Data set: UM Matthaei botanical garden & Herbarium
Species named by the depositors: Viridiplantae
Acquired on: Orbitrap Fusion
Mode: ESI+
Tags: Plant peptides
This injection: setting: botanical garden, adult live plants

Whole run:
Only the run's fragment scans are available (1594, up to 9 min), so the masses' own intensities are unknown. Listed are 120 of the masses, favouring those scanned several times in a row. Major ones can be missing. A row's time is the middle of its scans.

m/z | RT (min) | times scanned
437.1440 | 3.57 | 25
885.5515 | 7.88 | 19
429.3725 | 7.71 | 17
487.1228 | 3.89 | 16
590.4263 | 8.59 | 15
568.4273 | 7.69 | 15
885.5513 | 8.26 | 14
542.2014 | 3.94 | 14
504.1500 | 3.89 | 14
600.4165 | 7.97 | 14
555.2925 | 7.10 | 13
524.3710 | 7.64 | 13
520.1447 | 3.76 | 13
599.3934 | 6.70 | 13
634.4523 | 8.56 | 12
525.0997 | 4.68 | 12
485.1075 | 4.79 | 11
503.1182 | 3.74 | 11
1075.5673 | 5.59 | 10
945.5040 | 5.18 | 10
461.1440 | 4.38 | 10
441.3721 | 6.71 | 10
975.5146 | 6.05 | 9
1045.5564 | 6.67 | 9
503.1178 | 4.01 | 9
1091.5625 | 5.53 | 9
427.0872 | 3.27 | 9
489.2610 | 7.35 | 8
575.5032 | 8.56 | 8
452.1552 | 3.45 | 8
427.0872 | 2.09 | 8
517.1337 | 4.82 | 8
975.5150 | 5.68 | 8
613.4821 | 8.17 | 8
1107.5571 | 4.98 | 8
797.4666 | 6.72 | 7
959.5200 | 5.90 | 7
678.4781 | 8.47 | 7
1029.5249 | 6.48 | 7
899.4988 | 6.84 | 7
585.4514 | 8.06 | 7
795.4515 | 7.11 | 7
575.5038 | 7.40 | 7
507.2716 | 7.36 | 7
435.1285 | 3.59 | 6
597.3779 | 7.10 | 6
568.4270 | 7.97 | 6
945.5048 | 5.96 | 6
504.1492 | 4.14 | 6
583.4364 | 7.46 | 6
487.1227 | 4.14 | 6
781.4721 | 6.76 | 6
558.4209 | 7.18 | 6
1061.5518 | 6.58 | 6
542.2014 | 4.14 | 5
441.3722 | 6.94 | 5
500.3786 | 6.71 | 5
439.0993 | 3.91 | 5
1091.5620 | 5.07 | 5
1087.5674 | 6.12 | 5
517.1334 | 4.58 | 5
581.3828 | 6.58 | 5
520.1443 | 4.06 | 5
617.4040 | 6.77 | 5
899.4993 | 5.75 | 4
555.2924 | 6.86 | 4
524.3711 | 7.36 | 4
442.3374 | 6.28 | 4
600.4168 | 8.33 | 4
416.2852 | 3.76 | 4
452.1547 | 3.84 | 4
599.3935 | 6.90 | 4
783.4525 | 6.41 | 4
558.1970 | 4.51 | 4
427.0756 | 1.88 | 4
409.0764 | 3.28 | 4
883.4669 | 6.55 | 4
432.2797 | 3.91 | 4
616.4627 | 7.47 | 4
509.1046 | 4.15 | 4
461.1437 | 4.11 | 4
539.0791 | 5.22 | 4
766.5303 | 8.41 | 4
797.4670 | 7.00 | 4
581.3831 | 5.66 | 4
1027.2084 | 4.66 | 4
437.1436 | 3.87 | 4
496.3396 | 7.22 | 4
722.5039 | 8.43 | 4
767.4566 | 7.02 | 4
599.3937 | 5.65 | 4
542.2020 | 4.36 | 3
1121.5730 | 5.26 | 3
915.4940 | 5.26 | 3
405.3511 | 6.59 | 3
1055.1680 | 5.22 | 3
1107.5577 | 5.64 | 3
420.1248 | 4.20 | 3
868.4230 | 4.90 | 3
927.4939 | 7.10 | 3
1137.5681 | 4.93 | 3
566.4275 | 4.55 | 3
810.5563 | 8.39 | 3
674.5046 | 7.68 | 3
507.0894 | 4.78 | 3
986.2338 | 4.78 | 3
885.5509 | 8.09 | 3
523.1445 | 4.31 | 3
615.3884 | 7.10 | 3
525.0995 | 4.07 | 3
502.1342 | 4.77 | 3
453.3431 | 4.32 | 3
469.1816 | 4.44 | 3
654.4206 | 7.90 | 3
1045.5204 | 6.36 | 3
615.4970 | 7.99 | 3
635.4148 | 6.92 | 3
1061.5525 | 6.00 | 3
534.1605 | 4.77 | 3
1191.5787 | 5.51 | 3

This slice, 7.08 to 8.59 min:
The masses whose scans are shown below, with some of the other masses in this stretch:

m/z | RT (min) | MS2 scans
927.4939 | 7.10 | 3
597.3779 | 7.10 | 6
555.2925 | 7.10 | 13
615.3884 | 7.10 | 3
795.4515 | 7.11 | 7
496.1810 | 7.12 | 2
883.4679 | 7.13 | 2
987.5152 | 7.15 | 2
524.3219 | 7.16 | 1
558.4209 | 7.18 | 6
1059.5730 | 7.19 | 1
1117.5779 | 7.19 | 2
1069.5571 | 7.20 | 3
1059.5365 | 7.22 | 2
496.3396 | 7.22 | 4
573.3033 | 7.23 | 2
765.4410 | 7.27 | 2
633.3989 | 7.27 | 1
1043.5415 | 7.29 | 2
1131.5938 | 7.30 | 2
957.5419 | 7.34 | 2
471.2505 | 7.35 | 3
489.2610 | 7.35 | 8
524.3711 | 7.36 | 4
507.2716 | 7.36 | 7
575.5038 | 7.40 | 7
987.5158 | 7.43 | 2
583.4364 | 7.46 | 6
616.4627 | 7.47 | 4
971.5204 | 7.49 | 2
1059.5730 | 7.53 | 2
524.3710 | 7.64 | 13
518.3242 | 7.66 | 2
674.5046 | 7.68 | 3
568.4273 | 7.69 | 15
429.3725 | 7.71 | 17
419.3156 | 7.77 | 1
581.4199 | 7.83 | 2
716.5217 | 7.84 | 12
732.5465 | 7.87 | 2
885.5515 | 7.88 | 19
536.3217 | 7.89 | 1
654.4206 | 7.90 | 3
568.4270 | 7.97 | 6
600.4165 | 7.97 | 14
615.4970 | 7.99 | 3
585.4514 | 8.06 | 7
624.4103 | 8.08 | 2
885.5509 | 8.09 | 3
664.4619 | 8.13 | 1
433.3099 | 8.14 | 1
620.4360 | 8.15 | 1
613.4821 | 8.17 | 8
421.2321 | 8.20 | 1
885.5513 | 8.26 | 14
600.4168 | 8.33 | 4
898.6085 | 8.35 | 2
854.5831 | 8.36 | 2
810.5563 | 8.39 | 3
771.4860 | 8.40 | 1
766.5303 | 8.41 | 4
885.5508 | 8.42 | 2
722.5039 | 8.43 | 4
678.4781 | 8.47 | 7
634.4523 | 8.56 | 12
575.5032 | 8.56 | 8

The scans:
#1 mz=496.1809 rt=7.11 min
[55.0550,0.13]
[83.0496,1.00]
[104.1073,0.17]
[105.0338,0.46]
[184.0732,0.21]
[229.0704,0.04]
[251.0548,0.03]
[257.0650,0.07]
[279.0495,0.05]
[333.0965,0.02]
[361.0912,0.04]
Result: C23H30NO11+; most likely C23H26O11 as [M+NH4]+. No structure assigned. Confidence 0.96.
Annotated peaks:
m/z 55.0550 C4H7+
m/z 83.0496 C5H7O+
m/z 105.0338 C7H5O+
m/z 257.0650 C11H13O7+
m/z 279.0495 C13H11O7+

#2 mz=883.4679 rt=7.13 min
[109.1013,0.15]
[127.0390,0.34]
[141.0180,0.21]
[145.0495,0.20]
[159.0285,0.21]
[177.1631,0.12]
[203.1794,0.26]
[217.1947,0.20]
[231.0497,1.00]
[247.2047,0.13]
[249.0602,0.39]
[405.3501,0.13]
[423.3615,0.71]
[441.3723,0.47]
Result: C45H71O17+; most likely C45H70O17 as [M+H]+. No structure assigned. Confidence 0.95.
Annotated peaks:
m/z 109.1013 C8H13+
m/z 127.0390 C6H7O3+
m/z 141.0180 C6H5O4+
m/z 145.0495 C6H9O4+
m/z 159.0285 C6H7O5+
m/z 217.1947 C16H25+
m/z 231.0497 C9H11O7+
m/z 247.2047 C17H27O+
m/z 249.0602 C9H13O8+
m/z 405.3501 C30H45+
m/z 423.3615 C30H47O+
m/z 441.3723 C30H49O2+

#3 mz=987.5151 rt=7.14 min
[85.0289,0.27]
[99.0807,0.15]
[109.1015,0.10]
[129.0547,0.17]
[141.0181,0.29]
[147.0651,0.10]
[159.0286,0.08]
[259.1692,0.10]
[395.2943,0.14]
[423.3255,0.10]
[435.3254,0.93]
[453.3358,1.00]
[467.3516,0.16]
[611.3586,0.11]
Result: C49H79O20+; most likely C49H78O20 as [M+H]+. No structure assigned. Confidence 0.99.
Annotated peaks:
m/z 85.0289 C4H5O2+
m/z 99.0807 C6H11O+
m/z 109.1015 C8H13+
m/z 129.0547 C6H9O3+
m/z 141.0181 C6H5O4+
m/z 147.0651 C6H11O4+
m/z 159.0286 C6H7O5+
m/z 259.1692 C17H23O2+
m/z 395.2943 C27H39O2+
m/z 423.3255 C29H43O2+
m/z 435.3254 C30H43O2+
m/z 453.3358 C30H45O3+
m/z 467.3516 C31H47O3+
m/z 611.3586 C36H51O8+

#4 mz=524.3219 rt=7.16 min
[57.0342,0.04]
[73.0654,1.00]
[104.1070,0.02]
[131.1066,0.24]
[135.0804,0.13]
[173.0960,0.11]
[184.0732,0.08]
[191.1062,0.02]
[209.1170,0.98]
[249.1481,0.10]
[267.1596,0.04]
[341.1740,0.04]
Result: Tentative formulas, best first: C28H46NO8+, score 0.86. If C28H46NO8+: assigned product ions: 249.1481 C15H21O3+, 209.1170 C12H17O3+, 173.0960 C12H13O+, 135.0804 C9H11O+, 131.1066 C7H15O2+, 73.0654 C4H9O+, 57.0342 C3H5O+.

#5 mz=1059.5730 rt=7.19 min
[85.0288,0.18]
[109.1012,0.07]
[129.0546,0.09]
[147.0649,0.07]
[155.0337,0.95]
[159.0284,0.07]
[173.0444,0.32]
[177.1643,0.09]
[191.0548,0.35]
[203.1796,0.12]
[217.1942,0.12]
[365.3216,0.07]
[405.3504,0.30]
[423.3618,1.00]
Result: C53H87O21+; most likely C53H86O21 as [M+H]+. No structure assigned. Confidence 0.84.
Annotated peaks:
m/z 85.0288 C4H5O2+
m/z 109.1012 C8H13+
m/z 129.0546 C6H9O3+
m/z 147.0649 C6H11O4+
m/z 155.0337 C7H7O4+
m/z 159.0284 C6H7O5+
m/z 173.0444 C7H9O5+
m/z 191.0548 C7H11O6+
m/z 217.1942 C16H25+
m/z 365.3216 C27H41+
m/z 405.3504 C30H45+
m/z 423.3618 C30H47O+

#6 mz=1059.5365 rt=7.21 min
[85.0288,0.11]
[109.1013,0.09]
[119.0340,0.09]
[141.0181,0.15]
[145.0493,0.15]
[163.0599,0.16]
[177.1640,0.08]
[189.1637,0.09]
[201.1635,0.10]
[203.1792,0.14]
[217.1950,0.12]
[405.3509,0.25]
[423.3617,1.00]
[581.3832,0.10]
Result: C52H83O22+; most likely C52H82O22 as [M+H]+. No structure assigned. Confidence 0.73.
Annotated peaks:
m/z 85.0288 C4H5O2+
m/z 109.1013 C8H13+
m/z 119.0340 C4H7O4+
m/z 141.0181 C6H5O4+
m/z 145.0493 C6H9O4+
m/z 163.0599 C6H11O5+
m/z 217.1950 C16H25+
m/z 405.3509 C30H45+
m/z 423.3617 C30H47O+

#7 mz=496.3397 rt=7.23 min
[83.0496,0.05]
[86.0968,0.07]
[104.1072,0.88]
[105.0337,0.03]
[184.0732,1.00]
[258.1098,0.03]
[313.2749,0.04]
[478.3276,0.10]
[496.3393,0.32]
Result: lysophosphatidylcholine; LPC 16:0; C24H50NO7P; [M+H]+.
Annotated peaks:
m/z 83.0496 C5H7O+
m/z 86.0968 C5H12N+
m/z 104.1072 C5H14NO+
m/z 184.0732 C5H15NO4P+
m/z 478.3276 C24H49NO6P+
m/z 496.3393 C24H51NO7P+ (precursor)

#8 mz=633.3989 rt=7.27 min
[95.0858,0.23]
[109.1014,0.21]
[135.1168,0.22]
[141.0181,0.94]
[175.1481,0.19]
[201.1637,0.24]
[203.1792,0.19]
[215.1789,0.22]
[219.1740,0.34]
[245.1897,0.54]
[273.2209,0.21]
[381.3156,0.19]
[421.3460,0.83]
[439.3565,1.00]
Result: Composition C36H57O9+; not identified further. Confidence 0.94.
Annotated peaks:
m/z 95.0858 C7H11+
m/z 109.1014 C8H13+
m/z 141.0181 C6H5O4+
m/z 215.1789 C16H23+
m/z 219.1740 C15H23O+
m/z 245.1897 C17H25O+
m/z 273.2209 C19H29O+
m/z 381.3156 C27H41O+
m/z 421.3460 C30H45O+
m/z 439.3565 C30H47O2+

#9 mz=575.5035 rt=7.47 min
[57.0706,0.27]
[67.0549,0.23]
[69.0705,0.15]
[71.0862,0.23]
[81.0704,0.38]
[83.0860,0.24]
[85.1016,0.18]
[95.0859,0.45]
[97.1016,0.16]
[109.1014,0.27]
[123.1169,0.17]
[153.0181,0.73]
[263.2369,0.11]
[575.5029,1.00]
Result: C37H67O4+; most likely C37H68O5 as [M+H-H2O]+. No structure assigned. Confidence 0.93. Class: Glycerolipids.
Annotated peaks:
m/z 57.0706 C4H9+
m/z 67.0549 C5H7+
m/z 69.0705 C5H9+
m/z 71.0862 C5H11+
m/z 81.0704 C6H9+
m/z 83.0860 C6H11+
m/z 85.1016 C6H13+
m/z 95.0859 C7H11+
m/z 97.1016 C7H13+
m/z 109.1014 C8H13+
m/z 123.1169 C9H15+
m/z 153.0181 C7H5O4+
m/z 263.2369 C18H31O+
m/z 575.5029 C37H67O4+ (precursor)

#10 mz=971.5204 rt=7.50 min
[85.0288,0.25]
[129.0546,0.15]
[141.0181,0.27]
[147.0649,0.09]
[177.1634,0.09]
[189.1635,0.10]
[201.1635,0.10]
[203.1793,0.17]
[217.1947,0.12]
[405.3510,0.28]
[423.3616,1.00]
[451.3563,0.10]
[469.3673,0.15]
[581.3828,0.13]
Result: C49H79O19+; most likely C49H78O19 as [M+H]+. No structure assigned. Confidence 0.97.
Annotated peaks:
m/z 85.0288 C4H5O2+
m/z 129.0546 C6H9O3+
m/z 141.0181 C6H5O4+
m/z 147.0649 C6H11O4+
m/z 217.1947 C16H25+
m/z 405.3510 C30H45+
m/z 423.3616 C30H47O+
m/z 451.3563 C31H47O2+
m/z 469.3673 C31H49O3+
m/z 581.3828 C36H53O6+

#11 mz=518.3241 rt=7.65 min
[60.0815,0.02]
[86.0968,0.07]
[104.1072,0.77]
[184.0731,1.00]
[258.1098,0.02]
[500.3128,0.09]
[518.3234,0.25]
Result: [M+H]+ of LPC 18:3, C26H48NO7P (rule-based lipid annotation).
Annotated peaks:
m/z 86.0968 C5H12N+
m/z 104.1072 C5H14NO+
m/z 184.0731 C5H15NO4P+
m/z 500.3128 C26H47NO6P+
m/z 518.3234 C26H49NO7P+ (precursor)

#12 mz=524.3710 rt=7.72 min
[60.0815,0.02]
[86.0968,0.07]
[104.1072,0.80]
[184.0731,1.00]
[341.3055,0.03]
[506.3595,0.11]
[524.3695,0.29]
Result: Fragments are those of a lysophosphatidylcholine. Mass fits LPC 18:0, C26H54NO7P, as [M+H]+. The spectrum gives chain length, not branching or attachment site.
Annotated peaks:
m/z 86.0968 C5H12N+
m/z 104.1072 C5H14NO+
m/z 184.0731 C5H15NO4P+
m/z 506.3595 C26H53NO6P+
m/z 524.3695 C26H55NO7P+ (precursor)

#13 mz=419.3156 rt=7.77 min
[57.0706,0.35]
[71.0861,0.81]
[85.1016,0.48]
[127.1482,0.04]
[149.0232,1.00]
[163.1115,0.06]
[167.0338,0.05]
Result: Tentative formulas, best first: C26H43O4+, score 0.88. The first would be C26H42O4 as [M+H]+. If C26H43O4+: assigned ions: 167.0338 C8H7O4+, 163.1115 C11H15O+, 149.0232 C8H5O3+, 85.1016 C6H13+, 71.0861 C5H11+, 57.0706 C4H9+. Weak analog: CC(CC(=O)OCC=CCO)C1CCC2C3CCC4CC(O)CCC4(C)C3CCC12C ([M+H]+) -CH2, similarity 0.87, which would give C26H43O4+.

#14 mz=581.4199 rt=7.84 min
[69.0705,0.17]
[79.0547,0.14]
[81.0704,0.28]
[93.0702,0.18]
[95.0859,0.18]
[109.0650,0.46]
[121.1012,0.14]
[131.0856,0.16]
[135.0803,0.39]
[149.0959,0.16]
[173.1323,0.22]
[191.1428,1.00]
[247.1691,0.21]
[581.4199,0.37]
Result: Tentative formulas, best first: C37H57O5+, score 0.80. If C37H57O5+: peaks explained: 247.1691 C16H23O2+, 191.1428 C13H19O+, 173.1323 C13H17+, 149.0959 C10H13O+, 135.0803 C9H11O+, 131.0856 C10H11+, 121.1012 C9H13+, 109.0650 C7H9O+, 95.0859 C7H11+, 93.0702 C7H9+, 81.0704 C6H9+, 79.0547 C6H7+, 69.0705 C5H9+. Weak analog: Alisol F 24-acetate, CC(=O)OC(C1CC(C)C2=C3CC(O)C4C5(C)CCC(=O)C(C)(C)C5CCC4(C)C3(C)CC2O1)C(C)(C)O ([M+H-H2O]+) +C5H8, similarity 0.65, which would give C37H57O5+.

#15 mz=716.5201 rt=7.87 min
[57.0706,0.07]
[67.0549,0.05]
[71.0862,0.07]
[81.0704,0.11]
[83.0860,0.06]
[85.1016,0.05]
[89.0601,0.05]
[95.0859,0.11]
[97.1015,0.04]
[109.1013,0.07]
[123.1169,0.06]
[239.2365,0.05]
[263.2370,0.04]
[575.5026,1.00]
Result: PE 34:2, C39H74NO8P, [M+H]+; phosphatidylethanolamine by its class-specific fragments.
Annotated peaks:
m/z 57.0706 C4H9+
m/z 67.0549 C5H7+
m/z 71.0862 C5H11+
m/z 81.0704 C6H9+
m/z 83.0860 C6H11+
m/z 85.1016 C6H13+
m/z 95.0859 C7H11+
m/z 109.1013 C8H13+
m/z 123.1169 C9H15+
m/z 239.2365 C16H31O+
m/z 263.2370 C18H31O+
m/z 575.5026 C37H67O4+

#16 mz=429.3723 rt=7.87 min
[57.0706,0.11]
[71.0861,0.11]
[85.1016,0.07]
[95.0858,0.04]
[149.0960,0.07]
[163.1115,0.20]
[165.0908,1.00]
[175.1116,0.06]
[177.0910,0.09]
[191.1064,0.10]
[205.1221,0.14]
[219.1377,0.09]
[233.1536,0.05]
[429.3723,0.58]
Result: Composition C29H49O2+; not identified further. Confidence 0.99. Class: Prenol lipids.
Annotated peaks:
m/z 57.0706 C4H9+
m/z 71.0861 C5H11+
m/z 85.1016 C6H13+
m/z 95.0858 C7H11+
m/z 149.0960 C10H13O+
m/z 163.1115 C11H15O+
m/z 165.0908 C10H13O2+
m/z 175.1116 C12H15O+
m/z 177.0910 C11H13O2+
m/z 191.1064 C12H15O2+
m/z 205.1221 C13H17O2+
m/z 219.1377 C14H19O2+
m/z 233.1536 C15H21O2+
m/z 429.3723 C29H49O2+ (precursor)

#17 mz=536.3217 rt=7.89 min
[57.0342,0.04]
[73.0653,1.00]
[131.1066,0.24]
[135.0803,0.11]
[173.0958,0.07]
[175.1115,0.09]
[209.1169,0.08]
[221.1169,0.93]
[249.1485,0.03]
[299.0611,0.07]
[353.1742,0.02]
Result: Tentative formulas, best first: C29H46NO8+, score 0.80. If C29H46NO8+: fragments: 221.1169 C13H17O3+, 209.1169 C12H17O3+, 175.1115 C12H15O+, 173.0958 C12H13O+, 135.0803 C9H11O+, 131.1066 C7H15O2+, 73.0653 C4H9O+.

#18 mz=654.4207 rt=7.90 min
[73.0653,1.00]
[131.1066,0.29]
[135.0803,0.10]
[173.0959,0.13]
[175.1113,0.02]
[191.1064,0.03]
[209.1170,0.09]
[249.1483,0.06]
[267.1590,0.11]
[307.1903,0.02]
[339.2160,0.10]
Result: Tentative formulas, best first: C35H60NO10+, score 0.80. The first would be C35H56O10 as [M+NH4]+. If C35H60NO10+: assigned ions: 339.2160 C19H31O5+, 267.1590 C15H23O4+, 249.1483 C15H21O3+, 209.1170 C12H17O3+, 173.0959 C12H13O+, 135.0803 C9H11O+, 131.1066 C7H15O2+, 73.0653 C4H9O+.

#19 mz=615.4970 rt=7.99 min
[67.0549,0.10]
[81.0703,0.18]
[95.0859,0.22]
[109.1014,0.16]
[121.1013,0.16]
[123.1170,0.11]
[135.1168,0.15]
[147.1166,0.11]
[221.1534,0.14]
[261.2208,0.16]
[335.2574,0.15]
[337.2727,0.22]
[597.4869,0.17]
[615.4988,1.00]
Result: C39H67O5+; most likely C39H66O5 as [M+H]+. No structure assigned. Confidence 0.95. Class: Glycerolipids.
Annotated peaks:
m/z 67.0549 C5H7+
m/z 81.0703 C6H9+
m/z 95.0859 C7H11+
m/z 109.1014 C8H13+
m/z 121.1013 C9H13+
m/z 123.1170 C9H15+
m/z 147.1166 C11H15+
m/z 221.1534 C14H21O2+
m/z 261.2208 C18H29O+
m/z 335.2574 C21H35O3+
m/z 337.2727 C21H37O3+
m/z 597.4869 C39H65O4+
m/z 615.4988 C39H67O5+ (precursor)

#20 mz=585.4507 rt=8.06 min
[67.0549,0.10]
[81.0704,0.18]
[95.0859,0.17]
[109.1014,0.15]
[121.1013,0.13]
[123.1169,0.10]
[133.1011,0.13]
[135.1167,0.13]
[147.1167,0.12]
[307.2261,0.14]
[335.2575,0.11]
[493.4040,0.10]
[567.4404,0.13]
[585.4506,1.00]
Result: Composition C37H61O5+; not identified further. Confidence 0.96.
Annotated peaks:
m/z 67.0549 C5H7+
m/z 81.0704 C6H9+
m/z 95.0859 C7H11+
m/z 109.1014 C8H13+
m/z 121.1013 C9H13+
m/z 123.1169 C9H15+
m/z 133.1011 C10H13+
m/z 147.1167 C11H15+
m/z 307.2261 C19H31O3+
m/z 335.2575 C21H35O3+
m/z 493.4040 C34H53O2+
m/z 567.4404 C37H59O4+
m/z 585.4506 C37H61O5+ (precursor)

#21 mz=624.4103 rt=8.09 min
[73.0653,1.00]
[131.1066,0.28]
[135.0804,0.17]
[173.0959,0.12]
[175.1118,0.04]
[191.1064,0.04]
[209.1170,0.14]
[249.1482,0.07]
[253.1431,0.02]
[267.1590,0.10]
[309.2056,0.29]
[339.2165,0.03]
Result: Tentative formulas, best first: C34H58NO9+, score 0.79. The first would be C34H54O9 as [M+NH4]+. If C34H58NO9+: assigned product ions: 309.2056 C18H29O4+, 267.1590 C15H23O4+, 249.1482 C15H21O3+, 209.1170 C12H17O3+, 173.0959 C12H13O+, 135.0804 C9H11O+, 131.1066 C7H15O2+, 73.0653 C4H9O+.

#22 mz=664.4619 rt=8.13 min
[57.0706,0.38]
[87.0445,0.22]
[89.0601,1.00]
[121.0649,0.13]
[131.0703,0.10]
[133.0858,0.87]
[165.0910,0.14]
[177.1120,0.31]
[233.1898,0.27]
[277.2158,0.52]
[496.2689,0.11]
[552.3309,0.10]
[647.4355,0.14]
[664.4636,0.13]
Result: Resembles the [M+NH4]+ spectrum of Nonoxynol-9 (CCCCCCCCCc1ccc(OCCOCCOCCOCCOCCOCCOCCOCCOCCO)cc1, m/z 634.4525); the precursor differs by +CH2O. 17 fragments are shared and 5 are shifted. Formula C34H62O11, [M+NH4]+. The formula is firmer than the structure.
Annotated peaks:
m/z 57.0706 C4H9+
m/z 87.0445 C4H7O2+
m/z 89.0601 C4H9O2+
m/z 121.0649 C8H9O+
m/z 131.0703 C6H11O3+
m/z 133.0858 C6H13O3+
m/z 165.0910 C10H13O2+
m/z 177.1120 C8H17O4+
m/z 277.2158 C18H29O2+
m/z 647.4355 C34H63O11+
m/z 664.4636 C34H66NO11+ (precursor)

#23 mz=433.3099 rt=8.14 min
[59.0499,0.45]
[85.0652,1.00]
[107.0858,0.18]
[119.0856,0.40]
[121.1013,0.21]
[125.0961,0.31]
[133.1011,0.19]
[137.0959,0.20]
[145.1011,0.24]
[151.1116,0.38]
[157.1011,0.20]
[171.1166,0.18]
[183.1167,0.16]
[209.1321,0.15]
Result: Tentative composition C30H41O2+. Confidence 0.81. Class: Prenol lipids.
Annotated peaks:
m/z 59.0499 C3H7O+
m/z 85.0652 C5H9O+
m/z 107.0858 C8H11+
m/z 119.0856 C9H11+
m/z 121.1013 C9H13+
m/z 125.0961 C8H13O+
m/z 133.1011 C10H13+
m/z 137.0959 C9H13O+
m/z 145.1011 C11H13+
m/z 151.1116 C10H15O+
m/z 157.1011 C12H13+
m/z 171.1166 C13H15+
m/z 183.1167 C14H15+
m/z 209.1321 C16H17+
Ranked candidates for C30H42O3 [M+H-H2O]+:
CC(C=CC=C(C)C=CC1=C(C)CC(O)CC1(C)C)=CC=CC=C(C)C=CC(=O)C(C)(C)O 6%
CC(C=CC=C(C)C=CC12OC1(C)CC(O)CC2(C)C)=CC=CC=C(C)C=CC=C(C)CO (in silico) 5%
none of these 89%

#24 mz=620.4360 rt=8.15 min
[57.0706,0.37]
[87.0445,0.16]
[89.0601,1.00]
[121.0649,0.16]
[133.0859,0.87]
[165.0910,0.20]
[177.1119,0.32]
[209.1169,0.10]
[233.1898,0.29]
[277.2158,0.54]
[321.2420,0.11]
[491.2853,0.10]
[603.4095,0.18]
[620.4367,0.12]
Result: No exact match. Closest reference: Nonoxynol-9, CCCCCCCCCc1ccc(OCCOCCOCCOCCOCCOCCOCCOCCOCCO)cc1 ([M+NH4]+ 634.4525), shifted by -14.0157 (-CH2). 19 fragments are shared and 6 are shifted. Likely C32H58O10, observed as [M+NH4]+. Suggests one CH2 fewer (demethylated form or lower homolog). The scaffold is a hypothesis.
Annotated peaks:
m/z 57.0706 C4H9+
m/z 87.0445 C4H7O2+
m/z 89.0601 C4H9O2+
m/z 121.0649 C8H9O+
m/z 133.0859 C6H13O3+
m/z 165.0910 C10H13O2+
m/z 177.1119 C8H17O4+
m/z 209.1169 C12H17O3+
m/z 233.1898 C16H25O+
m/z 277.2158 C18H29O2+
m/z 321.2420 C20H33O3+
m/z 491.2853 C24H43O10+
m/z 603.4095 C32H59O10+
m/z 620.4367 C32H62NO10+ (precursor)

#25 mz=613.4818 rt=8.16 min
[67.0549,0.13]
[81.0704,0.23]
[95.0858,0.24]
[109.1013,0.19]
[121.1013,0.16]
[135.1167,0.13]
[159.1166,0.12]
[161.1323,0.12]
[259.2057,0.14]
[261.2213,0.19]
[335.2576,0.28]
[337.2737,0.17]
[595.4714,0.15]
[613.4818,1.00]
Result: Composition C39H65O5+; not identified further. Confidence 1.00. Class: Glycerolipids.
Annotated peaks:
m/z 67.0549 C5H7+
m/z 81.0704 C6H9+
m/z 95.0858 C7H11+
m/z 109.1013 C8H13+
m/z 121.1013 C9H13+
m/z 159.1166 C12H15+
m/z 259.2057 C18H27O+
m/z 261.2213 C18H29O+
m/z 335.2576 C21H35O3+
m/z 337.2737 C21H37O3+
m/z 595.4714 C39H63O4+
m/z 613.4818 C39H65O5+ (precursor)

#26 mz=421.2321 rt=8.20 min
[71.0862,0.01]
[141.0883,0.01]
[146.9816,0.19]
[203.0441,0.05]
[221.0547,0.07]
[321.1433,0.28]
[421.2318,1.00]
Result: C18H39NaO7P+; most likely C18H39O7P as [M+Na]+. No structure assigned. Confidence 1.00. Class: Organic phosphoric acids and derivatives.
Annotated peaks:
m/z 146.9816 C2H5NaO4P+
m/z 203.0441 C6H13NaO4P+
m/z 221.0547 C6H15NaO5P+
m/z 321.1433 C12H27NaO6P+
m/z 421.2318 C18H39NaO7P+ (precursor)
Ranked candidates for C18H39O7P [M+Na]+:
Tri(butoxyethyl)phosphate, CCCCOCCOP(=O)(OCCOCCCC)OCCOCCCC 17%
none of these 83%

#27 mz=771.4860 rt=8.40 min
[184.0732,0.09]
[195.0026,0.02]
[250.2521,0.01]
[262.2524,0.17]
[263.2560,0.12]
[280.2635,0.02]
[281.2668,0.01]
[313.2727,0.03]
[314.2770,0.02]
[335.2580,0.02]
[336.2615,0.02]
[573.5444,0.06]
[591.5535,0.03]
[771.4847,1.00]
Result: Unknown.

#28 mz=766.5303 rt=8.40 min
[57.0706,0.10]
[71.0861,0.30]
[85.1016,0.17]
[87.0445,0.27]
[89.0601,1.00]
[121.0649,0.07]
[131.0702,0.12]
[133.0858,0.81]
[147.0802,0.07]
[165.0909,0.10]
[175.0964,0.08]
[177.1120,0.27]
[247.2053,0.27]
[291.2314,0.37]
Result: [M+NH4]+ of C39H72O13; a weak lead is CCCCCCCCCc1ccc(OCCOCCOCCOCCOCCOCCOCCOCCOCCOCCOCCOCCO)cc1 or something close to it. Confidence 0.52.
Annotated peaks:
m/z 57.0706 C4H9+
m/z 71.0861 C5H11+
m/z 85.1016 C6H13+
m/z 87.0445 C4H7O2+
m/z 89.0601 C4H9O2+
m/z 121.0649 C8H9O+
m/z 131.0702 C6H11O3+
m/z 133.0858 C6H13O3+
m/z 147.0802 C10H11O+
m/z 165.0909 C10H13O2+
m/z 175.0964 C8H15O4+
m/z 177.1120 C8H17O4+
m/z 247.2053 C17H27O+
m/z 291.2314 C19H31O2+
Ranked candidates for C39H72O13 [M+NH4]+:
CCCCCCCCCc1ccc(OCCOCCOCCOCCOCCOCCOCCOCCOCCOCCOCCOCCO)cc1 33%
CCCCCCC(C)(C)c1ccc(OCCOCCOCCOCCOCCOCCOCCOCCOCCOCCOCCOCCO)cc1 4%
none of these 63%

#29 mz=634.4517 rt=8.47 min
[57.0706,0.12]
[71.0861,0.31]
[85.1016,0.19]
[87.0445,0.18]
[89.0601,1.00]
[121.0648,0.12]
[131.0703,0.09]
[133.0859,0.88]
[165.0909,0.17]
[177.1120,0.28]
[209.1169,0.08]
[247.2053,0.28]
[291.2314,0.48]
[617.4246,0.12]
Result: Nonoxynol-9, C33H60O10, [M+NH4]+, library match (level 2). SMILES CCCCCCCCCc1ccc(OCCOCCOCCOCCOCCOCCOCCOCCOCCO)cc1.
Annotated peaks:
m/z 57.0706 C4H9+ from *CCCC
m/z 71.0861 C5H11+ from *CCCCC
m/z 85.1016 C6H13+ from *CCCCCC
m/z 87.0445 C4H7O2+
m/z 89.0601 C4H9O2+ from *CCOCCO
m/z 121.0648 C8H9O+
m/z 131.0703 C6H11O3+
m/z 133.0859 C6H13O3+ from *CCOCCOCCO
m/z 165.0909 C10H13O2+
m/z 177.1120 C8H17O4+ from *CCOCCOCCOCCO
m/z 209.1169 C12H17O3+
m/z 247.2053 C17H27O+ from *CCOc1ccc(CCCCCCCCC)cc1
m/z 291.2314 C19H31O2+ from *CCOCCOc1ccc(CCCCCCCCC)cc1
m/z 617.4246 C33H61O10+

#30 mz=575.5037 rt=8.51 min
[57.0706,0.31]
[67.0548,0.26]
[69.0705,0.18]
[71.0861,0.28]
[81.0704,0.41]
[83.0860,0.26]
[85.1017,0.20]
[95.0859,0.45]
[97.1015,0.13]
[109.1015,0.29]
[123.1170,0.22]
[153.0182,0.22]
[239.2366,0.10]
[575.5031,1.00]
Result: C37H67O4+; most likely C37H68O5 as [M+H-H2O]+. No structure assigned. Confidence 0.95. Class: Glycerolipids.
Annotated peaks:
m/z 57.0706 C4H9+
m/z 67.0548 C5H7+
m/z 69.0705 C5H9+
m/z 71.0861 C5H11+
m/z 81.0704 C6H9+
m/z 83.0860 C6H11+
m/z 85.1017 C6H13+
m/z 95.0859 C7H11+
m/z 97.1015 C7H13+
m/z 109.1015 C8H13+
m/z 123.1170 C9H15+
m/z 153.0182 C7H5O4+
m/z 239.2366 C16H31O+
m/z 575.5031 C37H67O4+ (precursor)

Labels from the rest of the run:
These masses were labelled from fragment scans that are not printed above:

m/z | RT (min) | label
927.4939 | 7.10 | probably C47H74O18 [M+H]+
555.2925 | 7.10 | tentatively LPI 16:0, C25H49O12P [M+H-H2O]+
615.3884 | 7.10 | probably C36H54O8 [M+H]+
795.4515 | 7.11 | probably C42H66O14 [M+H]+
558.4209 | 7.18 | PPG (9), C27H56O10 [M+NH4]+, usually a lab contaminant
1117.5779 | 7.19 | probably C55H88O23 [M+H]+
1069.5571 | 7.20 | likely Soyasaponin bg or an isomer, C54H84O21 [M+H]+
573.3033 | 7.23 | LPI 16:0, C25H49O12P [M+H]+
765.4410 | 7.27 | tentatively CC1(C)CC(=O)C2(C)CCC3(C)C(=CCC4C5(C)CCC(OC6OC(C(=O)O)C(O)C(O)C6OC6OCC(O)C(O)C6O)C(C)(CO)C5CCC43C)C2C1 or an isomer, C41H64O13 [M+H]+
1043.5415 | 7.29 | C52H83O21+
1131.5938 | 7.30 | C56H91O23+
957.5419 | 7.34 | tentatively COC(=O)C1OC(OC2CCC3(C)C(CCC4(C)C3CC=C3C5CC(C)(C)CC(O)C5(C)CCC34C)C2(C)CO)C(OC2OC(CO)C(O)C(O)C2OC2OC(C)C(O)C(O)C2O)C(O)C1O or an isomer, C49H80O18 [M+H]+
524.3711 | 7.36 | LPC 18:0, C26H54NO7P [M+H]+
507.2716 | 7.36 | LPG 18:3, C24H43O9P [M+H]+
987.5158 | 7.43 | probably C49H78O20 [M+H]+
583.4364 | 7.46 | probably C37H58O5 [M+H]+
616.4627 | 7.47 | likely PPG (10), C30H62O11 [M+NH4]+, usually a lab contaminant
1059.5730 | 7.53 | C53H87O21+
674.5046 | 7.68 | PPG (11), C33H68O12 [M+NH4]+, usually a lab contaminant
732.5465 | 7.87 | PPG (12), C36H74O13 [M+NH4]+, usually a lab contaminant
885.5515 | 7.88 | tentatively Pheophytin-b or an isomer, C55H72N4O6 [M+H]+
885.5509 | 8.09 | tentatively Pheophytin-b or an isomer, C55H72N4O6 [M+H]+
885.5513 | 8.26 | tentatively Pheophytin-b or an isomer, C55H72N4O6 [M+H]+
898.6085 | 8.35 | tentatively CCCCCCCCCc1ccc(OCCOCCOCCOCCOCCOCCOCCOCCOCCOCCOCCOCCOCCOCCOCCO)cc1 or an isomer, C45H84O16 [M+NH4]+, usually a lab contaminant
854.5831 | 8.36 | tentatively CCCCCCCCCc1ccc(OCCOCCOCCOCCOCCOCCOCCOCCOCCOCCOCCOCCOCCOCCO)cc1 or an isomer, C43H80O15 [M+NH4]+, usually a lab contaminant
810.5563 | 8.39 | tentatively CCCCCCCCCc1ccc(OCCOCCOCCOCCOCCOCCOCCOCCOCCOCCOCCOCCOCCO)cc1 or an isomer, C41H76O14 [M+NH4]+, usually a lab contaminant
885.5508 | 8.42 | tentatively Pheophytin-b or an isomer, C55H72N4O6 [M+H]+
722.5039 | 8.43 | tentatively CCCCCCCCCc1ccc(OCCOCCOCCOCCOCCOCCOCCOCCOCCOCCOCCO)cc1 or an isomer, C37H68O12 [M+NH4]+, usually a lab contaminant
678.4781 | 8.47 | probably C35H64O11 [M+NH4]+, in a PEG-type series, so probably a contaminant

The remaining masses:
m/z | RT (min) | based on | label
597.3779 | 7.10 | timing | probably [M+H-H2O]+ of the molecule that gives 615.3884 (C36H54O8)
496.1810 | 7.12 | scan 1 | probably C23H26O11 [M+NH4]+
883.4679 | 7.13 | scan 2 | probably C45H70O17 [M+H]+
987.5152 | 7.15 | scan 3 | probably C49H78O20 [M+H]+
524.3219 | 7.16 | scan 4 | unlabelled
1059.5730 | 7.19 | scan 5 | probably C53H86O21 [M+H]+
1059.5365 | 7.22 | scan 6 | probably C52H82O22 [M+H]+
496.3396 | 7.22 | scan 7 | LPC 16:0, C24H50NO7P [M+H]+
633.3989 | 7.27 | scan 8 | C36H57O9+
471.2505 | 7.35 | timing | probably [M+H-2H2O]+ of the molecule that gives 507.2716 (LPG 18:3)
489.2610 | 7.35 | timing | probably [M+H-H2O]+ of the molecule that gives 507.2716 (LPG 18:3)
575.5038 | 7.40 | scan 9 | probably C37H68O5 [M+H-H2O]+
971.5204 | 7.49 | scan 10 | probably C49H78O19 [M+H]+
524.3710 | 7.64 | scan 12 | LPC 18:0, C26H54NO7P [M+H]+
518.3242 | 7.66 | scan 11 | LPC 18:3, C26H48NO7P [M+H]+
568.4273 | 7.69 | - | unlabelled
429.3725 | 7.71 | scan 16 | C29H49O2+
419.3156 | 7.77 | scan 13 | unlabelled
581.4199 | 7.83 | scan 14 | unlabelled
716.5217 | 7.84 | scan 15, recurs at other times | PE 34:2, C39H74NO8P [M+H]+ (perhaps background, or a peak's tail)
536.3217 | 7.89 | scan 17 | unlabelled
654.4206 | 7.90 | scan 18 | unlabelled
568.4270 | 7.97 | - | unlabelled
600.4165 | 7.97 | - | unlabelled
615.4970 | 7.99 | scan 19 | probably C39H66O5 [M+H]+
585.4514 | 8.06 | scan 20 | C37H61O5+
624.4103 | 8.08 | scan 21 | unlabelled
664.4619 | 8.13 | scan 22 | probably C34H62O11 [M+NH4]+, in a PEG-type series, so probably a contaminant
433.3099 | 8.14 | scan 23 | tentatively C30H41O2+
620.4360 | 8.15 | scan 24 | probably C32H58O10 [M+NH4]+, in a PEG-type series, so probably a contaminant
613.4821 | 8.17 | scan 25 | C39H65O5+
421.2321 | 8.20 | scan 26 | probably C18H39O7P [M+Na]+
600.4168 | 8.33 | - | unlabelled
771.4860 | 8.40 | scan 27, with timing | probably [M+Na]+ of the molecule that gives 766.5303 (C39H72O13), usually a lab contaminant
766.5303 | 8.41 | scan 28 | tentatively CCCCCCCCCc1ccc(OCCOCCOCCOCCOCCOCCOCCOCCOCCOCCOCCOCCO)cc1 or an isomer, C39H72O13 [M+NH4]+, usually a lab contaminant
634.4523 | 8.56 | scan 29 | putatively Nonoxynol-9, C33H60O10 [M+NH4]+, usually a lab contaminant
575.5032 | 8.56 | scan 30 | probably C37H68O5 [M+H-H2O]+

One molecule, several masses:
- At 7.10 min, 2 masses probably come from one molecule, C36H54O8: 615.3884 [M+H]+ and 597.3779 [M+H-H2O]+.
- At 7.36 min, 3 masses probably come from one molecule, LPG 18:3 (C24H43O9P): 507.2716 [M+H]+, 489.2610 [M+H-H2O]+ and 471.2505 [M+H-2H2O]+.
- At 8.41 min, 2 masses probably come from one molecule, tentatively CCCCCCCCCc1ccc(OCCOCCOCCOCCOCCOCCOCCOCCOCCOCCOCCOCCO)cc1 or an isomer (C39H72O13), usually a lab contaminant: 766.5303 [M+NH4]+ and 771.4860 [M+Na]+.